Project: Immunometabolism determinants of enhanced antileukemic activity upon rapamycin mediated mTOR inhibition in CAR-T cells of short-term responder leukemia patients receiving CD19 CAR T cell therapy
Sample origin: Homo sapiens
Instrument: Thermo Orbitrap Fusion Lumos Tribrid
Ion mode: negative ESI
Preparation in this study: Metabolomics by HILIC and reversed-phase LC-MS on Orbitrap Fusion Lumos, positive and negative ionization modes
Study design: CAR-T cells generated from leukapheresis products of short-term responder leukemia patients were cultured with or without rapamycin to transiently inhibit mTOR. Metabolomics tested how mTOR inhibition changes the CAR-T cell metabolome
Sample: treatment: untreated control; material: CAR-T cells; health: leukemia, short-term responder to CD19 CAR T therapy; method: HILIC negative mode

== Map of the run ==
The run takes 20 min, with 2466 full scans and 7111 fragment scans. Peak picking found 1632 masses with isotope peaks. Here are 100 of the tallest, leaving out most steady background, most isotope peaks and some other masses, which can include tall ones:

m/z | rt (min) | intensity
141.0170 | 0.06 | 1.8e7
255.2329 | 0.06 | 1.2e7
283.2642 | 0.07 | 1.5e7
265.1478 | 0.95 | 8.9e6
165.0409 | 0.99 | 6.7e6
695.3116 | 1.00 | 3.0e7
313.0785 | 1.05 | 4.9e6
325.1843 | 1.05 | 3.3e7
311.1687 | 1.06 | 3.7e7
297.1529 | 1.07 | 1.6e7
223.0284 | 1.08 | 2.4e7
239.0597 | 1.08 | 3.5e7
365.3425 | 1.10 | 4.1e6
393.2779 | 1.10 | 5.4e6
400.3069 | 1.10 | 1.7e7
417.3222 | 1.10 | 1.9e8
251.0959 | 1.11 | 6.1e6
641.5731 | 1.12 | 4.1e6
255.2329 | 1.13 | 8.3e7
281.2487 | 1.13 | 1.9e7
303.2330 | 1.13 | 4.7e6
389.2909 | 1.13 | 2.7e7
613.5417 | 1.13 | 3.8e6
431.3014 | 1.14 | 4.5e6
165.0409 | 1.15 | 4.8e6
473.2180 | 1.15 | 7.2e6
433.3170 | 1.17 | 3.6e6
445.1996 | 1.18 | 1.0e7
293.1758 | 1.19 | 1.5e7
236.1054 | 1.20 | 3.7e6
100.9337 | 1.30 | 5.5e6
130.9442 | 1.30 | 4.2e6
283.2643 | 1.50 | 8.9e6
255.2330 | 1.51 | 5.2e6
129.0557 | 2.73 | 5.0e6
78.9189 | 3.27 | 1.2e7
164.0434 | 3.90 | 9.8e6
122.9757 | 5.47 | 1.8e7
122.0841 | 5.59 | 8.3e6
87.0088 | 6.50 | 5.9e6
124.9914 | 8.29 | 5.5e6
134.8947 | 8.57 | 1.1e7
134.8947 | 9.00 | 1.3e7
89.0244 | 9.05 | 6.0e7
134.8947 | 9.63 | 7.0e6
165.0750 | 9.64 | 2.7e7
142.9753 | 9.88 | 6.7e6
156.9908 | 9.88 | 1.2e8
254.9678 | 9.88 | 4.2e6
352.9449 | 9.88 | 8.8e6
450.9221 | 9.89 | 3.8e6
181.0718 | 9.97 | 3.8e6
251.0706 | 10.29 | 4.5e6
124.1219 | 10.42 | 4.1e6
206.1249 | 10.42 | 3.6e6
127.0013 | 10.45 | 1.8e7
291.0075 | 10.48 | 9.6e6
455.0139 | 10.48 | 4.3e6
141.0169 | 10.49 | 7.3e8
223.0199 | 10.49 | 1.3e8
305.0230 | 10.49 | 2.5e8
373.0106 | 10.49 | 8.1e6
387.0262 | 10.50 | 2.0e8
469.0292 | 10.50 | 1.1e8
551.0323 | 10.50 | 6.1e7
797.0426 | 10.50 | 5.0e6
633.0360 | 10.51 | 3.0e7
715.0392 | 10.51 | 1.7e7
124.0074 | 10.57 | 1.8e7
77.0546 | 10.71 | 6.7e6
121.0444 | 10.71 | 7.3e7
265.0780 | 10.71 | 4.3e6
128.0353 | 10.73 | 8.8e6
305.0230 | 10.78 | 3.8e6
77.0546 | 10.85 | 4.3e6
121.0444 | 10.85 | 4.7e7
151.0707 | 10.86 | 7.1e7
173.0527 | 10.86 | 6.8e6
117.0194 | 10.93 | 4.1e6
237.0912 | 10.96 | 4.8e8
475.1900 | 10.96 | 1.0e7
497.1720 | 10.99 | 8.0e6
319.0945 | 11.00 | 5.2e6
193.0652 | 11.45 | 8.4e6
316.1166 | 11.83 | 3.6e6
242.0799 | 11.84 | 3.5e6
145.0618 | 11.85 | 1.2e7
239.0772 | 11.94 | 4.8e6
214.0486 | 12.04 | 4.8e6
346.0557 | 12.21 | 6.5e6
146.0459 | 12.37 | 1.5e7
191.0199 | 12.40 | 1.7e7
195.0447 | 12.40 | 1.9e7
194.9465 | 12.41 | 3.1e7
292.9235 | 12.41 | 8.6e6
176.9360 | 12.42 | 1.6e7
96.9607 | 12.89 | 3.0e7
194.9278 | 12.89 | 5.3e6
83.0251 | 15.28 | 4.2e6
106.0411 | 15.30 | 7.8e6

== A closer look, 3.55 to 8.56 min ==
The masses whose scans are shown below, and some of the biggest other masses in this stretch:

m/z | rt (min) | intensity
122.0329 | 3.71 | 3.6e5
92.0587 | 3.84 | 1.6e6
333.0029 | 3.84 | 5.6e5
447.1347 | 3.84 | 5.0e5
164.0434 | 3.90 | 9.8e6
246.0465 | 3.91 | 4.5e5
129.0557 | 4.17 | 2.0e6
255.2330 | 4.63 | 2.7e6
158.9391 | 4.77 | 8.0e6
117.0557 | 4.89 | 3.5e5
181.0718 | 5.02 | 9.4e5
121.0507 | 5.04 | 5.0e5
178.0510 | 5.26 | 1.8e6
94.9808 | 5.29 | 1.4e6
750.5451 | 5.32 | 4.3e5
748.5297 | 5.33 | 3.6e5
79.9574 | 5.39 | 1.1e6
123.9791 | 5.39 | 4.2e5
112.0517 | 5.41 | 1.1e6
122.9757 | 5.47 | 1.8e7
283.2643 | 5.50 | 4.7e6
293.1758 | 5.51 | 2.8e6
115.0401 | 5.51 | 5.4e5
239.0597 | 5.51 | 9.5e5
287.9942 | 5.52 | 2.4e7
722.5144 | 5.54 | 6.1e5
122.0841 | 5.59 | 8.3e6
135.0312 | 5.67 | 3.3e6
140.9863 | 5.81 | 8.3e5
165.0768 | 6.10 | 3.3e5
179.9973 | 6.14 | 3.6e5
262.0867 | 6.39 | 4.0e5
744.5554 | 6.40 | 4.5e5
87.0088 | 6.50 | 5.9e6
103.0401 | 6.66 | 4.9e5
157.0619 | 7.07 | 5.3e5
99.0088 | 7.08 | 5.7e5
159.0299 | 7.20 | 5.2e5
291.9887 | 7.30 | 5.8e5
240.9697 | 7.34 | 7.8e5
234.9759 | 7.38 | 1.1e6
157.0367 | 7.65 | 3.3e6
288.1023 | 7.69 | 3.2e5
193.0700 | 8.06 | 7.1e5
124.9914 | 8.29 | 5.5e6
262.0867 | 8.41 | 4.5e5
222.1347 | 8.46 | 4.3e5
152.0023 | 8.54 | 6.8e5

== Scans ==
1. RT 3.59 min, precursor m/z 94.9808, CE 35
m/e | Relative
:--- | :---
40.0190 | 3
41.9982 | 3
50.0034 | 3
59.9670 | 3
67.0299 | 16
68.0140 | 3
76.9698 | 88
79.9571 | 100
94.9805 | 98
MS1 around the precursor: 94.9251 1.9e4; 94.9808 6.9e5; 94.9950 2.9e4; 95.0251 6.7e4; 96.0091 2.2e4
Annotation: Composition CH3O3S-; not identified further. May be an in-source fragment.
Peaks:
- 76.9698: CHO2S- (H2O lost)
- 94.9805: precursor

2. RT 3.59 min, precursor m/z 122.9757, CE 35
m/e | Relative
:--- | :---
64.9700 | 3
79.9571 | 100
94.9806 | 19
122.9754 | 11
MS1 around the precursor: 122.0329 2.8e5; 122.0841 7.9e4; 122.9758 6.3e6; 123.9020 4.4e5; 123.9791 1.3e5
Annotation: Ion C2H3O4S-, likely [M-H]- of C2H4O4S; structure open. Likely class: Organic sulfonic acids and derivatives.
Peaks:
- 94.9806: CH3O3S- (CO lost)
- 122.9754: precursor
Structure candidates for C2H4O4S [M-H]-, most likely first:
- Sulfoacetaldehyde, O=CCS(=O)(=O)O (0.48)
- oxirane-2-sulfonic acid, O=S(=O)(O)C1CO1 (0.04)
- none of these (0.48)

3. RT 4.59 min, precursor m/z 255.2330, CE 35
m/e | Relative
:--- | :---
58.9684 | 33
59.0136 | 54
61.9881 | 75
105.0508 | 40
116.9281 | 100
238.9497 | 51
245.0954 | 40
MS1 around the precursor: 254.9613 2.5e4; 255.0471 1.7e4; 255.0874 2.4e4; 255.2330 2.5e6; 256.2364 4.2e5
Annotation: Composition C16H31O2-; not identified further. Much of the strong signal is not assigned to this ion.

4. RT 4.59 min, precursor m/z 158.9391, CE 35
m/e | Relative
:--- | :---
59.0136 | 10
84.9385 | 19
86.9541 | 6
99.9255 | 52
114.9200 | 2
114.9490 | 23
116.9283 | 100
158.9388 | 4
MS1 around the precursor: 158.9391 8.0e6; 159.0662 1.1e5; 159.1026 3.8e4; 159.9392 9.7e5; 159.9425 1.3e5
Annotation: Reads as inorganic or metal-containing ion.

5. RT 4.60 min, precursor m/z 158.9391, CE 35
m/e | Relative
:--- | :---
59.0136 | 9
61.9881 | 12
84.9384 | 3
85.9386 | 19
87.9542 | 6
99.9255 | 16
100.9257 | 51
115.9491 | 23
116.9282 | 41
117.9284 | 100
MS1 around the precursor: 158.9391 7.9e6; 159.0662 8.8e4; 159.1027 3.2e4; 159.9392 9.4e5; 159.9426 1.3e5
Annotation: Reads as inorganic or metal-containing ion.

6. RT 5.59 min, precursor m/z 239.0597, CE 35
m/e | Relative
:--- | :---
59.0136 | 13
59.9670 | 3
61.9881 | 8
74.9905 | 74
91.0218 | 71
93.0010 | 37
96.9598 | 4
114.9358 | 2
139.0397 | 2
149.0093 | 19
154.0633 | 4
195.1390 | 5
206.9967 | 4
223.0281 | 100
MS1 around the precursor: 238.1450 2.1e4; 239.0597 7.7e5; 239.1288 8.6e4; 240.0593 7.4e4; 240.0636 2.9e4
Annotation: Neutral losses: C6H10O4 to 93.0010. Ranked ion formulas (unconfirmed): C8H15O6S- 0.55. Top candidate: [M-H]- of C8H16O6S. Under C8H15O6S-: assigned product ions: 223.0281 C7H11O6S-, 149.0093 C4H5O6-, 96.9598 HO4S-, 93.0010 C2H5O2S-, 91.0218 C3H7OS-, 74.9905 C2H3OS-, 59.0136 C2H3O2-.

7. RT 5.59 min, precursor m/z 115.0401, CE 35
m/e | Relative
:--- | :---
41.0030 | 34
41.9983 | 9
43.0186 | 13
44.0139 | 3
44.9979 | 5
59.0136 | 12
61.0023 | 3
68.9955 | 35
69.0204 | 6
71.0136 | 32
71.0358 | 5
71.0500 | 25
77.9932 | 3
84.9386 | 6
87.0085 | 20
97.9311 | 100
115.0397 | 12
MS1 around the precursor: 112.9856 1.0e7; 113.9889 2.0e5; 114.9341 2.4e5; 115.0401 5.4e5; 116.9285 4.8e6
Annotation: Composition C5H7O3-; not identified further. The spectrum may be mixed.
Peaks:
- 41.0030: C2HO- (C3H6O2 lost)
- 43.0186: C2H3O- (C3H4O2 lost)
- 44.9979: CHO2- (C4H6O lost)
- 59.0136: C2H3O2- (C3H4O lost)
- 71.0136: C3H3O2- (C2H4O lost)
- 71.0500: C4H7O- (CO2 lost)
- 87.0085: C3H3O3- (C2H4 lost)
- 115.0397: precursor

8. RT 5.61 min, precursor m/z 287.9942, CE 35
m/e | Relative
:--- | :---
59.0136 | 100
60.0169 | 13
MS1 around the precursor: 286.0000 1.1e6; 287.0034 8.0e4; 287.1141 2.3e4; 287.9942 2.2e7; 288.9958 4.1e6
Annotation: Low-mass fragments fit 59.0136 C2H3O2-. Ranked ion formulas (unconfirmed): C8H8N3O5P2- 0.17.

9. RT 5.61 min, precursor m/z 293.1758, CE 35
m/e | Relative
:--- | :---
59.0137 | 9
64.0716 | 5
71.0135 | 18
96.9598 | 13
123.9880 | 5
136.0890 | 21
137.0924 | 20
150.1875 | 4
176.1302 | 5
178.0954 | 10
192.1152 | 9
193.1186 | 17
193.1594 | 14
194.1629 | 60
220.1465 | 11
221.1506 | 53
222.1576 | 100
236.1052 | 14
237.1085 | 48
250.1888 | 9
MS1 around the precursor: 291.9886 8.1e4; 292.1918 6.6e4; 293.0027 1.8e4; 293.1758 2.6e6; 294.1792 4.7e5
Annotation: Ion formula probably C17H25O4-. Much of the strong signal is not assigned to this ion.

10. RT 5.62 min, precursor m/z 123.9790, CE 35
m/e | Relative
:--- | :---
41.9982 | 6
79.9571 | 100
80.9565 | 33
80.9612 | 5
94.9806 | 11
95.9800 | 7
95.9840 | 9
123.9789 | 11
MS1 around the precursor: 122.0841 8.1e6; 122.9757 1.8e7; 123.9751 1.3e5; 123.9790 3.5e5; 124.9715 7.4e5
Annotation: Ion C2H3O4S-, likely [M-H]- of C2H4O4S; structure open. What was isolated is the M+1 isotope of that ion. The spectrum may be mixed.

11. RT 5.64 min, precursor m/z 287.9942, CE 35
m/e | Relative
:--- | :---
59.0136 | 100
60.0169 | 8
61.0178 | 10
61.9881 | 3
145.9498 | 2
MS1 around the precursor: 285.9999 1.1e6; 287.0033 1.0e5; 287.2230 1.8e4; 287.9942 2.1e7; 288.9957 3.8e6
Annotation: Low-mass fragments fit 59.0136 C2H3O2-. Ranked ion formulas (unconfirmed): C8H8N3O5P2- 0.15.

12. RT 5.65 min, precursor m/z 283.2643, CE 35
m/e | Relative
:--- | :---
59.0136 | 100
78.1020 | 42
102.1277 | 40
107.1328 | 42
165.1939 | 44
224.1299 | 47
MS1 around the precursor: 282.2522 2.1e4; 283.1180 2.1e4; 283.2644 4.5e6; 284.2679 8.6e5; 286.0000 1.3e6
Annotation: Ion C18H35O2-, likely [M-H]- of C18H36O2; structure open. Much of the strong signal is not assigned to this ion.

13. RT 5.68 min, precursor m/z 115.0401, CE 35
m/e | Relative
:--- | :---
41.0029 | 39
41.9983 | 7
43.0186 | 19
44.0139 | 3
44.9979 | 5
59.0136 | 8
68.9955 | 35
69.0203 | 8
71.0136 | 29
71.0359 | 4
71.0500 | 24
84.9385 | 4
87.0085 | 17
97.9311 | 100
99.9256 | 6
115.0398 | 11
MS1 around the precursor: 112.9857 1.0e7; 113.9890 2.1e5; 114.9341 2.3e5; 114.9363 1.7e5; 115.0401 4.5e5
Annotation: Composition C5H7O3-; not identified further. The spectrum may be mixed.

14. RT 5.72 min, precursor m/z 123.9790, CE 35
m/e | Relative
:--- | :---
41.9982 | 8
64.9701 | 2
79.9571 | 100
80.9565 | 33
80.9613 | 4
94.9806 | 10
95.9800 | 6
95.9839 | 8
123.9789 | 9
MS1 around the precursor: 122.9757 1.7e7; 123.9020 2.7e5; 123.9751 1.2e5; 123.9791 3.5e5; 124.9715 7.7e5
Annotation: Ion C2H3O4S-, likely [M-H]- of C2H4O4S; structure open. What was isolated is the M+1 isotope of that ion. The spectrum may be mixed.

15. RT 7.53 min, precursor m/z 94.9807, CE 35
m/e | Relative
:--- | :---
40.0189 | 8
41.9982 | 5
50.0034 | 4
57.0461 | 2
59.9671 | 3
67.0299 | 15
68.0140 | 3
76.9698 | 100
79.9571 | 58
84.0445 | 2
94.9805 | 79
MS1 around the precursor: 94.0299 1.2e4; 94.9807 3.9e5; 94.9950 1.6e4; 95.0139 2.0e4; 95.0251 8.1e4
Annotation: Composition CH3O3S-; not identified further. May be an in-source fragment.
Peaks:
- 76.9698: CHO2S- (H2O lost)
- 94.9805: precursor

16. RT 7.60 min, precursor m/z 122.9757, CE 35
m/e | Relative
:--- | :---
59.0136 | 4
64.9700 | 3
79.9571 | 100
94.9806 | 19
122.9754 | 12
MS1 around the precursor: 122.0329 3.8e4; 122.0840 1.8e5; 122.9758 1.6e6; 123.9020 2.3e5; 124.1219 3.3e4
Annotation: Ion C2H3O4S-, likely [M-H]- of C2H4O4S; structure open. Likely class: Organic sulfonic acids and derivatives.
Peaks:
- 59.0136: C2H3O2- (O2S lost)
- 94.9806: CH3O3S- (CO lost)
- 122.9754: precursor
Structure candidates for C2H4O4S [M-H]-, most likely first:
- Sulfoacetaldehyde, O=CCS(=O)(=O)O (0.48)
- oxirane-2-sulfonic acid, O=S(=O)(O)C1CO1 (0.04)
- none of these (0.48)

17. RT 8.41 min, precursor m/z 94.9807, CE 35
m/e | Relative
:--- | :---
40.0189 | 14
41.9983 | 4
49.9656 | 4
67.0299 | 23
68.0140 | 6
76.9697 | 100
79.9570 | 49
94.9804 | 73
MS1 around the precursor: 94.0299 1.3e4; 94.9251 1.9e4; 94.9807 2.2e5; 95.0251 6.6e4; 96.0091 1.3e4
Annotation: Composition CH3O3S-; not identified further. May be an in-source fragment.
Peaks:
- 76.9697: CHO2S- (H2O lost)
- 94.9804: precursor

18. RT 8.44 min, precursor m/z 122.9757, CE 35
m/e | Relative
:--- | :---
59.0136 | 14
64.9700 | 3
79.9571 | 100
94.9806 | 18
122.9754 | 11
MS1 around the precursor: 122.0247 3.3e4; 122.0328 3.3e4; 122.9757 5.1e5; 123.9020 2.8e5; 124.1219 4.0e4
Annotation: Ion C2H3O4S-, likely [M-H]- of C2H4O4S; structure open. Likely class: Organic sulfonic acids and derivatives.
Peaks:
- 59.0136: C2H3O2- (O2S lost)
- 94.9806: CH3O3S- (CO lost)
- 122.9754: precursor
Structure candidates for C2H4O4S [M-H]-, most likely first:
- Sulfoacetaldehyde, O=CCS(=O)(=O)O (0.48)
- oxirane-2-sulfonic acid, O=S(=O)(O)C1CO1 (0.04)
- none of these (0.48)

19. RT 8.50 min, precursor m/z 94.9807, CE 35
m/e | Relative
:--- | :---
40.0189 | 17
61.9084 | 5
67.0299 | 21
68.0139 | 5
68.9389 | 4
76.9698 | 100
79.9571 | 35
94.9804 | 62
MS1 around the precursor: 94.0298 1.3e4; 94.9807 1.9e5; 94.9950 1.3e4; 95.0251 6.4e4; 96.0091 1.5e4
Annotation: Composition CH3O3S-; not identified further. May be an in-source fragment.
Peaks:
- 76.9698: CHO2S- (H2O lost)
- 94.9804: precursor

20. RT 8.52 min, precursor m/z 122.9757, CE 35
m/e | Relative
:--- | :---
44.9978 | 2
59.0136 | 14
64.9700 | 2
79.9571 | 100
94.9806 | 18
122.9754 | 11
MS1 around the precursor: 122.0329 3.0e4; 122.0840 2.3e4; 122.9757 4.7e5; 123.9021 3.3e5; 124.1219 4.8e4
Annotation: Ion C2H3O4S-, likely [M-H]- of C2H4O4S; structure open. Likely class: Organic sulfonic acids and derivatives.
Peaks:
- 59.0136: C2H3O2- (O2S lost)
- 94.9806: CH3O3S- (CO lost)
- 122.9754: precursor
Structure candidates for C2H4O4S [M-H]-, most likely first:
- Sulfoacetaldehyde, O=CCS(=O)(=O)O (0.48)
- oxirane-2-sulfonic acid, O=S(=O)(O)C1CO1 (0.04)
- none of these (0.48)

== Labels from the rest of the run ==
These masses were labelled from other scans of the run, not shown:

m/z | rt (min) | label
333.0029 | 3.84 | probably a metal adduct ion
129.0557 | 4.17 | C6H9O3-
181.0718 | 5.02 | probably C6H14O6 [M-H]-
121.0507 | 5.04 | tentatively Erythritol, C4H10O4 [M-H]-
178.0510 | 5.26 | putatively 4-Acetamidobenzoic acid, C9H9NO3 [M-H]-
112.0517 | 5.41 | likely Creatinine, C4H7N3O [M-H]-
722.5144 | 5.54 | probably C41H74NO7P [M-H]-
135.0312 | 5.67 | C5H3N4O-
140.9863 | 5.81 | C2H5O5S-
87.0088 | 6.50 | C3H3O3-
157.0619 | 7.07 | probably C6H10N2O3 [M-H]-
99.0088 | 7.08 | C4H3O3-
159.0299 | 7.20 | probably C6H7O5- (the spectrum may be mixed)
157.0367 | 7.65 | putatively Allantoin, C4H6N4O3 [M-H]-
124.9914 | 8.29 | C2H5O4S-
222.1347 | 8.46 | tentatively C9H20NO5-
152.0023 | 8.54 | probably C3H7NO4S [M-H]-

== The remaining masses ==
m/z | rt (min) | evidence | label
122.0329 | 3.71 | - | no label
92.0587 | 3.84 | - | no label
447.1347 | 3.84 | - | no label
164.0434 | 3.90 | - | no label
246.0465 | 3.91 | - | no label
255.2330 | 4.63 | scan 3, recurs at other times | probably C16H31O2- (the spectrum may be mixed) (perhaps background, or a peak's tail)
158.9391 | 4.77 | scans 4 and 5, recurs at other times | probably an inorganic or metal-containing ion (perhaps background, or a peak's tail)
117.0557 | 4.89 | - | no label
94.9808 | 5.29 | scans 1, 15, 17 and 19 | probably CH3O3S-
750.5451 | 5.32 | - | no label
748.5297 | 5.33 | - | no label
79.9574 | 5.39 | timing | probably an in-source fragment of the molecule that gives 122.9757 (C2H4O4S)
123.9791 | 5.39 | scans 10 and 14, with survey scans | probably an isotope peak of 122.9757
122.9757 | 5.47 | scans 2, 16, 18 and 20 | probably C2H4O4S [M-H]-
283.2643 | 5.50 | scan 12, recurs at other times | probably C18H36O2 [M-H]- (the spectrum may be mixed) (perhaps background, or a peak's tail)
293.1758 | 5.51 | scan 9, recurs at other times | tentatively C17H25O4- (the spectrum may be mixed) (perhaps background, or a peak's tail)
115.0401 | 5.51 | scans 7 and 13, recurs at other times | C5H7O3- (the spectrum may be mixed) (perhaps background, or a peak's tail)
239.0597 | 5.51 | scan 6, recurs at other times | no label (perhaps background, or a peak's tail)
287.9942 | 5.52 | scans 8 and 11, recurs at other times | no label (perhaps background, or a peak's tail)
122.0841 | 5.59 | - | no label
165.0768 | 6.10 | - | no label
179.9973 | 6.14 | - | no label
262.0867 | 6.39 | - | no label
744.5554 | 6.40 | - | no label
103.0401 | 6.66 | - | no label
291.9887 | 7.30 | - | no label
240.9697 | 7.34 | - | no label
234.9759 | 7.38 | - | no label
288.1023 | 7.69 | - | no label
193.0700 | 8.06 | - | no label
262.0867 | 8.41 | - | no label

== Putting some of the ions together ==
- At 5.47 min, 2 masses probably come from one molecule, C2H4O4S: 122.9757 [M-H]- and 79.9574 fragment.